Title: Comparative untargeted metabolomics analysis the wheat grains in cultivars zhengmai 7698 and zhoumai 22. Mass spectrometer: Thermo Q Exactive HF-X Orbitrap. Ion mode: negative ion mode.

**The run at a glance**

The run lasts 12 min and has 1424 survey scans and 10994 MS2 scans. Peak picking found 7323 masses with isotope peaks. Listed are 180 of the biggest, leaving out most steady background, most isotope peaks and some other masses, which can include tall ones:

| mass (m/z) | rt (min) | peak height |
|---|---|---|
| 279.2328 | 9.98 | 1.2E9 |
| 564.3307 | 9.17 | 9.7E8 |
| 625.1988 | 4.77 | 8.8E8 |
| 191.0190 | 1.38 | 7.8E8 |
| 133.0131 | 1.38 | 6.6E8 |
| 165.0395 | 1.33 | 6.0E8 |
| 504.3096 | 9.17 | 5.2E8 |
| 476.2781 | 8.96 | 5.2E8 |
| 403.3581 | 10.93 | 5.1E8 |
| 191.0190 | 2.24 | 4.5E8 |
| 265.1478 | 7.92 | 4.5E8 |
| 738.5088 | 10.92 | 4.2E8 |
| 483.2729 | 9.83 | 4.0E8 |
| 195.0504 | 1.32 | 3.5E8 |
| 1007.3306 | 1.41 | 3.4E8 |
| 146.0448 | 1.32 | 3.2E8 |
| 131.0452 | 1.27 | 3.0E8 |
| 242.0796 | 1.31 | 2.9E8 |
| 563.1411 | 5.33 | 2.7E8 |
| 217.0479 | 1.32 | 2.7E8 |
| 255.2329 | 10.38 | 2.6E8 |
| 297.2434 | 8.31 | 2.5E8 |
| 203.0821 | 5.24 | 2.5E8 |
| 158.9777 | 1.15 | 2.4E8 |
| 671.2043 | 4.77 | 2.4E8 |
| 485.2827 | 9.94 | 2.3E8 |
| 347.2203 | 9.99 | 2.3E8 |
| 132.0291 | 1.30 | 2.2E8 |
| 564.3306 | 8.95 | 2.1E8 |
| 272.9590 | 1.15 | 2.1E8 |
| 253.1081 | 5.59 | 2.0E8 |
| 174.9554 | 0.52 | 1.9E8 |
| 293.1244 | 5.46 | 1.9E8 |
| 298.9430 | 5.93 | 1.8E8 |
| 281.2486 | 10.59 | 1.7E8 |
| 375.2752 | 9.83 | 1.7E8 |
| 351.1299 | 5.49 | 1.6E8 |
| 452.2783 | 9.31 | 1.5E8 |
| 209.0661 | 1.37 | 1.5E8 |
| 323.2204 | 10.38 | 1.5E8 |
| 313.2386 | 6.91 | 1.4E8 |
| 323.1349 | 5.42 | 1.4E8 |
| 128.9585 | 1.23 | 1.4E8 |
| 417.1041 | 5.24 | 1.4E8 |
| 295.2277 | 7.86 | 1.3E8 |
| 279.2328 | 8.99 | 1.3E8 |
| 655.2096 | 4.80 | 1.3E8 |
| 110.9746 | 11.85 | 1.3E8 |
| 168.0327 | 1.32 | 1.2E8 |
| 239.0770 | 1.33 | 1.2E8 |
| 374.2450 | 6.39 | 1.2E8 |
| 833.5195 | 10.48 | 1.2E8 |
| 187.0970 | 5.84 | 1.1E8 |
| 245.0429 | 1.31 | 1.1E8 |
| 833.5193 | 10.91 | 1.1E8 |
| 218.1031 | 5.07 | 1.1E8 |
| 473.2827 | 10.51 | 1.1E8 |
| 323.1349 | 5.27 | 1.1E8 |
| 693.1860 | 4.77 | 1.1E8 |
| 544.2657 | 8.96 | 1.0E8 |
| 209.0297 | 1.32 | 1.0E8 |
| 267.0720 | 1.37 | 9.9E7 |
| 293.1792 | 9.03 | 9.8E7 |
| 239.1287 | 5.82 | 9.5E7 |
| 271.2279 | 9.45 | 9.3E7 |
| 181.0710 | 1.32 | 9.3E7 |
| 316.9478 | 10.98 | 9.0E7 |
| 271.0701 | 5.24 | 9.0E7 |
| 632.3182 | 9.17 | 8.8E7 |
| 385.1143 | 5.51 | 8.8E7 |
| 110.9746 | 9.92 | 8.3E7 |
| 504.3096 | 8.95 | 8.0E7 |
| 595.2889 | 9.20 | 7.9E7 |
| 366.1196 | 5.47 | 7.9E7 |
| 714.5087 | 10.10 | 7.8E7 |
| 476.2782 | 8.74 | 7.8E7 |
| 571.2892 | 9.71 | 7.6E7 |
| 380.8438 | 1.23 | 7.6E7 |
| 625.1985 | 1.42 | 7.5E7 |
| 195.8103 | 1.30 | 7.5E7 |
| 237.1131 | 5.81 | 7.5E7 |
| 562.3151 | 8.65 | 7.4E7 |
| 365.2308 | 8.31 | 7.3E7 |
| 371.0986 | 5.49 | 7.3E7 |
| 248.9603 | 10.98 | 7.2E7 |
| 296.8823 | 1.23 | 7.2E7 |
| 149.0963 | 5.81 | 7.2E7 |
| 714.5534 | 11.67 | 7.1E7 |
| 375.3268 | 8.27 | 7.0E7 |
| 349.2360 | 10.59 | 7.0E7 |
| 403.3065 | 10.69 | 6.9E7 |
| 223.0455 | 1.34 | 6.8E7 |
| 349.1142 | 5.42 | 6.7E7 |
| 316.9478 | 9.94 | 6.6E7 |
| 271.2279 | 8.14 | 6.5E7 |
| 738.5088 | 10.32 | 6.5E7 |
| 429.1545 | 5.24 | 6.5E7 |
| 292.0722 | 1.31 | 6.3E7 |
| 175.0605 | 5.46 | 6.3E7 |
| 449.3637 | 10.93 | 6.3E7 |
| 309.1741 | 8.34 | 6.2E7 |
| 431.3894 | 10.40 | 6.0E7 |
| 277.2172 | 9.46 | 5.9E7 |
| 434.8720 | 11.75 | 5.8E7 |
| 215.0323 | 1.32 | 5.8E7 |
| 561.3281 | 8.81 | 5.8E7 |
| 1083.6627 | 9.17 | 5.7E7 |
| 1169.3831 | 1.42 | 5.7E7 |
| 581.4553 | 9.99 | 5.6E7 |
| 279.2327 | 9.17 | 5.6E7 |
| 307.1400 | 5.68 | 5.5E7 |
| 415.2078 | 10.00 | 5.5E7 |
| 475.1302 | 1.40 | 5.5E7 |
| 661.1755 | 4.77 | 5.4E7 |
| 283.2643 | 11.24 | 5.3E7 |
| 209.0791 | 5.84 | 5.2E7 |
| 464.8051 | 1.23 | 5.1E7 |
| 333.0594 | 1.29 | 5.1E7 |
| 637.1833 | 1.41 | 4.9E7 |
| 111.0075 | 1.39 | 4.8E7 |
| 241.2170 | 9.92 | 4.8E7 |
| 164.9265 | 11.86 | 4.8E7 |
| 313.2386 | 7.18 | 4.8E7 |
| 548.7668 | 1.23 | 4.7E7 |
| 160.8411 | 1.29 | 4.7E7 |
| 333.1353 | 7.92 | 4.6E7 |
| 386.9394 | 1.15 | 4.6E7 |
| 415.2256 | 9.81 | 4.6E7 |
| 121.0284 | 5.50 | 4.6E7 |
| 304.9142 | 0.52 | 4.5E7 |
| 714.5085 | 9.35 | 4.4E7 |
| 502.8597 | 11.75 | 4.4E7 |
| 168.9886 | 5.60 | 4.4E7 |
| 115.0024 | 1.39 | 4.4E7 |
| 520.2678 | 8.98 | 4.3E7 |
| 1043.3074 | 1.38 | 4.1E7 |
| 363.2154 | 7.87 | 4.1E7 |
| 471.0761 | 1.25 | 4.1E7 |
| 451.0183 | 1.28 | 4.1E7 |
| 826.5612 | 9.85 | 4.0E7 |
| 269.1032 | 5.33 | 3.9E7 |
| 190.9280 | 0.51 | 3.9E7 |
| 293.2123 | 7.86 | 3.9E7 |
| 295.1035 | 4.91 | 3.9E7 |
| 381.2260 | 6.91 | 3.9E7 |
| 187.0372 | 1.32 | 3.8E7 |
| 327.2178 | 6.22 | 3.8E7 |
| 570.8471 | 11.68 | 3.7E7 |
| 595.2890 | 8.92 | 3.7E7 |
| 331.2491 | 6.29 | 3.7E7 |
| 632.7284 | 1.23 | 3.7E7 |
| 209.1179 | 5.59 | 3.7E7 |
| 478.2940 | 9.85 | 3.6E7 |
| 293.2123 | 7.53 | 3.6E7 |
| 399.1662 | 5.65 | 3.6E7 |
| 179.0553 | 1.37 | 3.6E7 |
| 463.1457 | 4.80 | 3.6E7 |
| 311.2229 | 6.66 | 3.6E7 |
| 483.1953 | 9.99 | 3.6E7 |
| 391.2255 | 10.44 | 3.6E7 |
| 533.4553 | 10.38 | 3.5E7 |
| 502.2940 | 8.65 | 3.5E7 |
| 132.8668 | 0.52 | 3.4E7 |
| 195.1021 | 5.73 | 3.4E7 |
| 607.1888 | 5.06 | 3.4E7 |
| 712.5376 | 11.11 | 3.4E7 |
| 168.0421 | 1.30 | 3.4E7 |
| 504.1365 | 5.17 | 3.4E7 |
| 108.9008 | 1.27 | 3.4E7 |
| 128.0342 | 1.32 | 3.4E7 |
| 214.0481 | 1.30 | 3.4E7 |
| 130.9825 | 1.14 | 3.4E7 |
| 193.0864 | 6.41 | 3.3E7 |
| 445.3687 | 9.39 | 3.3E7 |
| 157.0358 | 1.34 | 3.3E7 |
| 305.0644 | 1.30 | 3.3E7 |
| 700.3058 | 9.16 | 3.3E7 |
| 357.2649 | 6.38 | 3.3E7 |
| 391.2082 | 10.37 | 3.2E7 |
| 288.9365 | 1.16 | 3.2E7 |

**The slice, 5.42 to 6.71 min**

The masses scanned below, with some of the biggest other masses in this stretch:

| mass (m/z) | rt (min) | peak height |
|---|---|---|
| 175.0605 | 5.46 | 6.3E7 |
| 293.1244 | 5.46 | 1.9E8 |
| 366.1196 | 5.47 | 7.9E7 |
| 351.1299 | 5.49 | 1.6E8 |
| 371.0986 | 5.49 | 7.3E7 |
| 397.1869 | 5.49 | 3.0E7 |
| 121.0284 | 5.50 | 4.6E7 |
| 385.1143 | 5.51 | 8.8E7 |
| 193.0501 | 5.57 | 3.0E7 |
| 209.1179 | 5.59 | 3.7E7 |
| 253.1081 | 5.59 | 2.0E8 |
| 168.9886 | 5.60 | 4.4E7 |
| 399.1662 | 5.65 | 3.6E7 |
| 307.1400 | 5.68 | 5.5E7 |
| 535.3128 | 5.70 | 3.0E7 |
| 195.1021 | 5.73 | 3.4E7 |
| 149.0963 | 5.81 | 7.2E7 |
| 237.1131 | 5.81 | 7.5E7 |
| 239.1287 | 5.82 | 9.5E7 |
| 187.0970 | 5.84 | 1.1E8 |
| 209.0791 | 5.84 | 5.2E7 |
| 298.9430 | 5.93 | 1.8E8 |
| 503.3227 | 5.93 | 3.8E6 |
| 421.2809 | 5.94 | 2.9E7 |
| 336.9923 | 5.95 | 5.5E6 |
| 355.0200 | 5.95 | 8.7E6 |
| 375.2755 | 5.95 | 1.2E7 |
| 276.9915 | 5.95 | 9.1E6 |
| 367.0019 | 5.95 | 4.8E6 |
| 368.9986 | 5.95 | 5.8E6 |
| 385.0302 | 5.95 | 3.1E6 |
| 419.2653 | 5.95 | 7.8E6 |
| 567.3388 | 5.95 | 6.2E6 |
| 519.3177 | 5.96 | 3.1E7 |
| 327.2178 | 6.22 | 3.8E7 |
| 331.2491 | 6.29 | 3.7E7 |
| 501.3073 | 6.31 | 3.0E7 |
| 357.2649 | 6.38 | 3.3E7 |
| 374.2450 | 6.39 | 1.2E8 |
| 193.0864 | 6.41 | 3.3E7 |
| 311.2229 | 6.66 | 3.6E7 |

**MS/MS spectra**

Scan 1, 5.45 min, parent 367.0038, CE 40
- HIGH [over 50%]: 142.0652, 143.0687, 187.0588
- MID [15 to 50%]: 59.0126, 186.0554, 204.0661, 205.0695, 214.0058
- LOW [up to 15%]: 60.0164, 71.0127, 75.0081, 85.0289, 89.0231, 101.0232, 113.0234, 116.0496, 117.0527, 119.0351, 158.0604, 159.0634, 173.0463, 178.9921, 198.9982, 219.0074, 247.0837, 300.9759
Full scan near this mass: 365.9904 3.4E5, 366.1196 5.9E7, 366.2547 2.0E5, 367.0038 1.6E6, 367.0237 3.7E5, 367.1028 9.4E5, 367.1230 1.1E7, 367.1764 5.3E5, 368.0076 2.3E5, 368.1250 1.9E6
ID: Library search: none. Formula candidates: C9H13N4O6P2S-, score 0.13. The spectrum may be mixed.

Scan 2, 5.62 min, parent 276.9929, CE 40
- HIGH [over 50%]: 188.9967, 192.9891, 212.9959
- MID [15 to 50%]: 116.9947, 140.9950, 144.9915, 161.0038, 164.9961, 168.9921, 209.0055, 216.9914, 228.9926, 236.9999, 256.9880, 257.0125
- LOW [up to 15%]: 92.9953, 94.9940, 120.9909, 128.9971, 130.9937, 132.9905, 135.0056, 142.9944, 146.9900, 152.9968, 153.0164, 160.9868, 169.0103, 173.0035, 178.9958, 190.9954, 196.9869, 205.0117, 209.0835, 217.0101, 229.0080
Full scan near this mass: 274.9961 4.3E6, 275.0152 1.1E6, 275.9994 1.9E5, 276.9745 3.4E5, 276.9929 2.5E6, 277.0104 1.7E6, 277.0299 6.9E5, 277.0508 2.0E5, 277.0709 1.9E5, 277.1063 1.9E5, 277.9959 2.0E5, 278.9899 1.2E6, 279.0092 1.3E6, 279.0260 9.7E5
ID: Best ion formula, uncertain: C11H5F4O2S-. (p = 0.63) The spectrum may be mixed.
Peaks: m/z 92.9953 C3F3- loss of C8H5FO2S; m/z 116.9947 C5F3- loss of C6H5FO2S; m/z 130.9937 C5HF2O2- loss of C6H4F2S; m/z 132.9905 C5F3O- loss of C6H5FOS; m/z 135.0056 C5H2F3O- loss of C6H3FOS; m/z 144.9915 C6H3F2S- loss of C5H2F2O2; m/z 164.9961 C6HF4O- loss of C5H4OS; m/z 169.0103 C8H3F2O2- loss of C3H2F2S; m/z 178.9958 C9H4FOS- loss of C2HF3O; m/z 256.9880 C11H4F3O2S- loss of HF

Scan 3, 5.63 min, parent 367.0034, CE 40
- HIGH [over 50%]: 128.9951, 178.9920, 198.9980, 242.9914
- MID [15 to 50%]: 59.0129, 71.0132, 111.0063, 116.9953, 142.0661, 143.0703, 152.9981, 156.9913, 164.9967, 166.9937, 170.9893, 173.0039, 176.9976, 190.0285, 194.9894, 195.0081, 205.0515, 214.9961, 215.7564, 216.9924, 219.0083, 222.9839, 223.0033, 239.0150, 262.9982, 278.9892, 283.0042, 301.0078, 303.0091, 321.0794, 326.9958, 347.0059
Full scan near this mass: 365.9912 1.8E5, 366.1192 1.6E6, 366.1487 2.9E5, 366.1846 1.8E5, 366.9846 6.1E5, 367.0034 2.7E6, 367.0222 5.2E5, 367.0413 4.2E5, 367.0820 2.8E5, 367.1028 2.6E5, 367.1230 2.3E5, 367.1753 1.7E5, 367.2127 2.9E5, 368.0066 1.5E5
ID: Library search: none. No confident formula. The spectrum may be mixed.

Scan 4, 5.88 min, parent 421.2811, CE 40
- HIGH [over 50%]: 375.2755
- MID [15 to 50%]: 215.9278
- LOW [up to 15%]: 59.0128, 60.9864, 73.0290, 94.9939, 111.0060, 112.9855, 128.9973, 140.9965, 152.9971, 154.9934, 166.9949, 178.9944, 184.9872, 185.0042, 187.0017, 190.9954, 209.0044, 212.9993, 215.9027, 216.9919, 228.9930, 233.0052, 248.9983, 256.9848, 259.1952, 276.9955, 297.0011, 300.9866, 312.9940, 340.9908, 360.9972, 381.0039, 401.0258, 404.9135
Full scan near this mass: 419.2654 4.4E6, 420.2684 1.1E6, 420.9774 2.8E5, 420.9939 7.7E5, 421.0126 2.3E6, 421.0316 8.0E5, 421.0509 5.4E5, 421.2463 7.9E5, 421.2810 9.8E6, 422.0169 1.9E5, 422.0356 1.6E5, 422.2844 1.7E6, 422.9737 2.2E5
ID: Best ion formula, uncertain: C21H41O8-. Another ion of the same compound would help confirm this.

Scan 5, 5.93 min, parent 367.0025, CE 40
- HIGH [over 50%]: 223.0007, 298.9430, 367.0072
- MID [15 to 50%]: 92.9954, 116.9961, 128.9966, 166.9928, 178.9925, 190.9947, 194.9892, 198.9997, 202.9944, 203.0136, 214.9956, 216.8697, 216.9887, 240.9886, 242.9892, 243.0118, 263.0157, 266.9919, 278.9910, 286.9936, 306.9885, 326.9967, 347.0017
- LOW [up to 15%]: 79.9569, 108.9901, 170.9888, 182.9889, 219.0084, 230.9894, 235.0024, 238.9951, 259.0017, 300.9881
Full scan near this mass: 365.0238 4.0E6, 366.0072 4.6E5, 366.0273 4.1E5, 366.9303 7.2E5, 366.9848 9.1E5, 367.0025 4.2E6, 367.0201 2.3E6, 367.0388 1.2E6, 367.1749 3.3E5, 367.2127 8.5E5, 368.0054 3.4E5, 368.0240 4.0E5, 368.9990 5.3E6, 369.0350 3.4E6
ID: Likely metal adduct ion. (p = 0.60) The spectrum may be mixed.

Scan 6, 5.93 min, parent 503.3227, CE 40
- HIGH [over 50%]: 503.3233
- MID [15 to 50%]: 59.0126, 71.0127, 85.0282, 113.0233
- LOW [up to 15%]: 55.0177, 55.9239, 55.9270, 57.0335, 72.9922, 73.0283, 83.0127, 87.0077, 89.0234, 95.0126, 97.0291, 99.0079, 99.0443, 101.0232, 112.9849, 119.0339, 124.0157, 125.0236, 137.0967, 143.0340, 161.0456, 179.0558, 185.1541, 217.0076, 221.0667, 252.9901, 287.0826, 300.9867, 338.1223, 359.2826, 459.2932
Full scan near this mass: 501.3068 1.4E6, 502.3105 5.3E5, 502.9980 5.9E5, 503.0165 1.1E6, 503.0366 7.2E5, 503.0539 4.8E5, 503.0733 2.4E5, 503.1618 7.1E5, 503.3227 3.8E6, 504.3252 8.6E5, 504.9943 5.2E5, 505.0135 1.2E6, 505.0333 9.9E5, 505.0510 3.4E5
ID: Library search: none. No confident formula. The spectrum may be mixed.

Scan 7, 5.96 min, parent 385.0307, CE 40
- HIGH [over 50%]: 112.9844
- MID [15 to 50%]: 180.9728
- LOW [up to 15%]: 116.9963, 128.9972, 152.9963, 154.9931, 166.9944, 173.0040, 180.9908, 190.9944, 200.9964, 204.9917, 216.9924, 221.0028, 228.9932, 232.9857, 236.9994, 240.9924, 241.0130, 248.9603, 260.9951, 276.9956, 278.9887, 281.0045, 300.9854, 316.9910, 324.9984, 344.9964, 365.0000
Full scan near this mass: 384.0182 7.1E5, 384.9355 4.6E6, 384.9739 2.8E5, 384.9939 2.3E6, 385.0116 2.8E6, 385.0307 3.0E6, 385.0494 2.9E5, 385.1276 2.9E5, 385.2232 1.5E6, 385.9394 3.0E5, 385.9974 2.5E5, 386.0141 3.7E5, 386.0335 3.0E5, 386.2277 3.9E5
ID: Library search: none. Formula candidates: C11H18N2O7PS2-, score 0.26. The spectrum may be mixed.

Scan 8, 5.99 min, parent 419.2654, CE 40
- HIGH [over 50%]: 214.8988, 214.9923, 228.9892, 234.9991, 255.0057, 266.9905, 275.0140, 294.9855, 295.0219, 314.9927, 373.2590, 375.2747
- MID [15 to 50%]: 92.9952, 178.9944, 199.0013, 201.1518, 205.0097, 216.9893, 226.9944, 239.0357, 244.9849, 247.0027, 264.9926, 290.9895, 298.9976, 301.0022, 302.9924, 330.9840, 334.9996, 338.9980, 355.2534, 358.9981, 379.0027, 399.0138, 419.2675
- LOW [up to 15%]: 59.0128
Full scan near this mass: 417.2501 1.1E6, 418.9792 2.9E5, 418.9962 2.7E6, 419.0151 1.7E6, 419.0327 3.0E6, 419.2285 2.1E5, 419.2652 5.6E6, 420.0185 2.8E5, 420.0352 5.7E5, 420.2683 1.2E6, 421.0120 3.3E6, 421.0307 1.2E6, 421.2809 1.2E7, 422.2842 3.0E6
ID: Best ion formula, uncertain: C21H39O8-. Another ion of the same compound would help confirm this. Much of the strong signal is not assigned to this ion. The spectrum may be mixed.

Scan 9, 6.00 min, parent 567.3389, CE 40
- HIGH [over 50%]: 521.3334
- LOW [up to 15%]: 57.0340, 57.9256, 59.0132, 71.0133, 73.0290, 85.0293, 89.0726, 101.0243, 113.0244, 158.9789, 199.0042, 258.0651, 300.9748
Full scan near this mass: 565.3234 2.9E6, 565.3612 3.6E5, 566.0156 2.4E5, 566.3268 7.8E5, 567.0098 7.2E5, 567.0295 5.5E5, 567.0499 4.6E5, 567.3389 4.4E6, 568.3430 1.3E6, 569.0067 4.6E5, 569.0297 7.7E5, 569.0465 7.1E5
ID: Best ion formula, uncertain: C27H51O12-.

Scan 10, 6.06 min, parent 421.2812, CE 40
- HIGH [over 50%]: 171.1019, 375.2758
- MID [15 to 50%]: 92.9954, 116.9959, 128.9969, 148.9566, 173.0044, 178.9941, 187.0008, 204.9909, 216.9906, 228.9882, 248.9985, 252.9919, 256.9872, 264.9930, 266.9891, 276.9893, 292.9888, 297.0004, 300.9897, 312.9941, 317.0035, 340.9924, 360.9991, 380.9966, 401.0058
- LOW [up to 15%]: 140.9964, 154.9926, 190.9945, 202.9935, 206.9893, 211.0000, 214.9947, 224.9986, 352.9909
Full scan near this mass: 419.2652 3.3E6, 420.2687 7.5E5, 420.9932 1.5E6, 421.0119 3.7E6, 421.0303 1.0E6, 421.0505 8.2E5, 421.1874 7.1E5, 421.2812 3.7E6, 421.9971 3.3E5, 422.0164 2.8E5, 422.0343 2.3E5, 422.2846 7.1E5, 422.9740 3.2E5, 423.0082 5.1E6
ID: Best ion formula, uncertain: C21H41O8-. Another ion of the same compound would help confirm this. Much of the strong signal is not assigned to this ion. The spectrum may be mixed.

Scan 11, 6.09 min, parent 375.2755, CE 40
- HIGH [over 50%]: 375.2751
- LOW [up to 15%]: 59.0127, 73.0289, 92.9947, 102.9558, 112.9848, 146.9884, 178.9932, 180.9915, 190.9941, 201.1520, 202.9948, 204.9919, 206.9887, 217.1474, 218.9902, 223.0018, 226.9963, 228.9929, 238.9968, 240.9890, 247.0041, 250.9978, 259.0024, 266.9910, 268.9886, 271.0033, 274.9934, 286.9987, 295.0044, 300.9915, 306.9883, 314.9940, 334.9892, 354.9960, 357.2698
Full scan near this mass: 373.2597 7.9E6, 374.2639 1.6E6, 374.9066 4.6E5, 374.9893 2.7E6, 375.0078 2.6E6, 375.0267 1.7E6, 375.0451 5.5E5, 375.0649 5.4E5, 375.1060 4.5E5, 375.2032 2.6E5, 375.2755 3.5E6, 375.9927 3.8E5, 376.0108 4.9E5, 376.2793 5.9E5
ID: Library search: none. No confident formula. The spectrum may be mixed.

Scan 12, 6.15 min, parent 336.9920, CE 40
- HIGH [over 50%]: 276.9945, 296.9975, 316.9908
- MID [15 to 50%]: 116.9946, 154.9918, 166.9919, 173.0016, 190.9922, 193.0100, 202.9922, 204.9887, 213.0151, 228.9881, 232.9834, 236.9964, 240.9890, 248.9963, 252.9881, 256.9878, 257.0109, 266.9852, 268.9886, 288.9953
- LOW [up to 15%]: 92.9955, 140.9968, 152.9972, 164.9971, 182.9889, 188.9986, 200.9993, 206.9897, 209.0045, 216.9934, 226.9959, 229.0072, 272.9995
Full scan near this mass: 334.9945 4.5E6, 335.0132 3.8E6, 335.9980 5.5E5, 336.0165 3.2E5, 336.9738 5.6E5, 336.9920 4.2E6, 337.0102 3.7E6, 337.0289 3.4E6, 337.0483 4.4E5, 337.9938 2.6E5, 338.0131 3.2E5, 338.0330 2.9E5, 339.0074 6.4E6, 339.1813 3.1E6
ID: Likely metal adduct ion. (p = 0.64) The spectrum may be mixed.

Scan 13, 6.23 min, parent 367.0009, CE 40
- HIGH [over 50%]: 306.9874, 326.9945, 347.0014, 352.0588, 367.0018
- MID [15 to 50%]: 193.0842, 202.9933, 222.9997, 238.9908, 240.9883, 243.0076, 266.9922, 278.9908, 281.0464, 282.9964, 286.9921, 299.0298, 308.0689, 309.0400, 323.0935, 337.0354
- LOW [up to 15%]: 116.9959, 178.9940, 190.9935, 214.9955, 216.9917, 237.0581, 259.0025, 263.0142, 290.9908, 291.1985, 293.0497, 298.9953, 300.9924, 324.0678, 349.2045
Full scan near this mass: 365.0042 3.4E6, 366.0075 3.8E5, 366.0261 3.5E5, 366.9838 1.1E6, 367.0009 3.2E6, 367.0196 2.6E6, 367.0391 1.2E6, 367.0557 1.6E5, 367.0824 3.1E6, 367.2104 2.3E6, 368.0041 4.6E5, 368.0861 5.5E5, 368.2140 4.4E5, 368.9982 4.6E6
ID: Likely metal adduct ion. (p = 0.70) The spectrum may be mixed.

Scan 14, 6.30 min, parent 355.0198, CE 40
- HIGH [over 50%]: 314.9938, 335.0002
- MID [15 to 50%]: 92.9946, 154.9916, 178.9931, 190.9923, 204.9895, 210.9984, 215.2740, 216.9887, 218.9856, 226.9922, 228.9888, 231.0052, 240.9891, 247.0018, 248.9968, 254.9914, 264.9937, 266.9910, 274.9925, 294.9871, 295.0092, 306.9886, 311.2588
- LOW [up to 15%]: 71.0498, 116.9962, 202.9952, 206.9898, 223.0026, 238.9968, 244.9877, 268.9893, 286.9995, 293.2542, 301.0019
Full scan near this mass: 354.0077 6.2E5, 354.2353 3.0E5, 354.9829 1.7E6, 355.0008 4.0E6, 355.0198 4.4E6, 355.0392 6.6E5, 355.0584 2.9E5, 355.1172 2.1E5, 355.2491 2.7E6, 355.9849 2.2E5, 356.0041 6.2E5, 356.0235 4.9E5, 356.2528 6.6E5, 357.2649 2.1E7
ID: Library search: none. No confident formula. The spectrum may be mixed.

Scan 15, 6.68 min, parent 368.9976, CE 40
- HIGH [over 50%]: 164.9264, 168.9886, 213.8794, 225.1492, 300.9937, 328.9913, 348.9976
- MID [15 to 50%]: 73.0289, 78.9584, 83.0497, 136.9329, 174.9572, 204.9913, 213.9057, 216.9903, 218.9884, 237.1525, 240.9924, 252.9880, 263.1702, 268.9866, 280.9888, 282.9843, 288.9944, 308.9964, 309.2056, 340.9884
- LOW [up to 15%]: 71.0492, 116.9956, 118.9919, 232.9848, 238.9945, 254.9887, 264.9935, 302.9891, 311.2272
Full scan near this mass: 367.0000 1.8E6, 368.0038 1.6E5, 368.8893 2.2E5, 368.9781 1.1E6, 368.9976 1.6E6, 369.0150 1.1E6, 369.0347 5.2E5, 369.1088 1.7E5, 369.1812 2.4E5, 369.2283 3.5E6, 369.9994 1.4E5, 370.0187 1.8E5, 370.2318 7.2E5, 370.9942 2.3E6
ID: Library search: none. No confident formula. The spectrum may be mixed.

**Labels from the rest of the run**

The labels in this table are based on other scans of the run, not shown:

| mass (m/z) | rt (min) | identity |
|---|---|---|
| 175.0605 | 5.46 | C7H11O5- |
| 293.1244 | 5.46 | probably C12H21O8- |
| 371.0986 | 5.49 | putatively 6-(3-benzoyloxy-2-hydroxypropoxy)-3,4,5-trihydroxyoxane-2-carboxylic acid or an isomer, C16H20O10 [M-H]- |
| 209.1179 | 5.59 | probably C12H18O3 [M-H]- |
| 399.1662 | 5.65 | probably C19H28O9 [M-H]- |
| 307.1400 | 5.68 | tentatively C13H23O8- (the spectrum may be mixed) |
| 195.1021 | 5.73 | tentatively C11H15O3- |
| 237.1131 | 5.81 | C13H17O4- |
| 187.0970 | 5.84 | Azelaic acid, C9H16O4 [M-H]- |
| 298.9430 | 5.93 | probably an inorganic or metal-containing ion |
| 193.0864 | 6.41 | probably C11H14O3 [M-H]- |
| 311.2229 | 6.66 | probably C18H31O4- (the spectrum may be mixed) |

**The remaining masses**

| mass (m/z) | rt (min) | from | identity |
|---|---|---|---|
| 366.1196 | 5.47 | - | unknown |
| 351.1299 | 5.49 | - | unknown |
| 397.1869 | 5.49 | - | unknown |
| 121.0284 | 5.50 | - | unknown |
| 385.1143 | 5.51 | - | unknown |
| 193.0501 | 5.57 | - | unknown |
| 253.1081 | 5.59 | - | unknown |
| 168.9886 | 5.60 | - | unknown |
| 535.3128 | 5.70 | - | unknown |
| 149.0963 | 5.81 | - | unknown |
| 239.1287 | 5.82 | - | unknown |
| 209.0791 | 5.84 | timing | probably [M+Na-2H]- of the molecule that gives 187.0970 (Azelaic acid) |
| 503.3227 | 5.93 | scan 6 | unknown |
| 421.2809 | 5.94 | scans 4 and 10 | tentatively C21H41O8- |
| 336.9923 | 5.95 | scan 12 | probably a metal adduct ion |
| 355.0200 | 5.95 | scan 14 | unknown |
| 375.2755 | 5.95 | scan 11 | unknown |
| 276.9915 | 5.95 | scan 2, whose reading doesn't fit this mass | unknown |
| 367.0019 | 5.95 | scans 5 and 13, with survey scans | probably an isotope peak of 365.0042 |
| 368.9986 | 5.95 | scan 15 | unknown |
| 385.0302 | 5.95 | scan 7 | unknown |
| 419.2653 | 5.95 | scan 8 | tentatively C21H39O8- (the spectrum may be mixed) |
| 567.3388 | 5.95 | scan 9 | tentatively C27H51O12- |
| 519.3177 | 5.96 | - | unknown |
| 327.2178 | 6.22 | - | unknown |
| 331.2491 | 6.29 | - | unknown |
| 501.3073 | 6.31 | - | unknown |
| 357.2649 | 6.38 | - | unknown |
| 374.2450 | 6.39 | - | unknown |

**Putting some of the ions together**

- At 5.84 min, 2 masses probably come from one molecule, Azelaic acid (C9H16O4): 187.0970 [M-H]- and 209.0791 [M+Na-2H]-.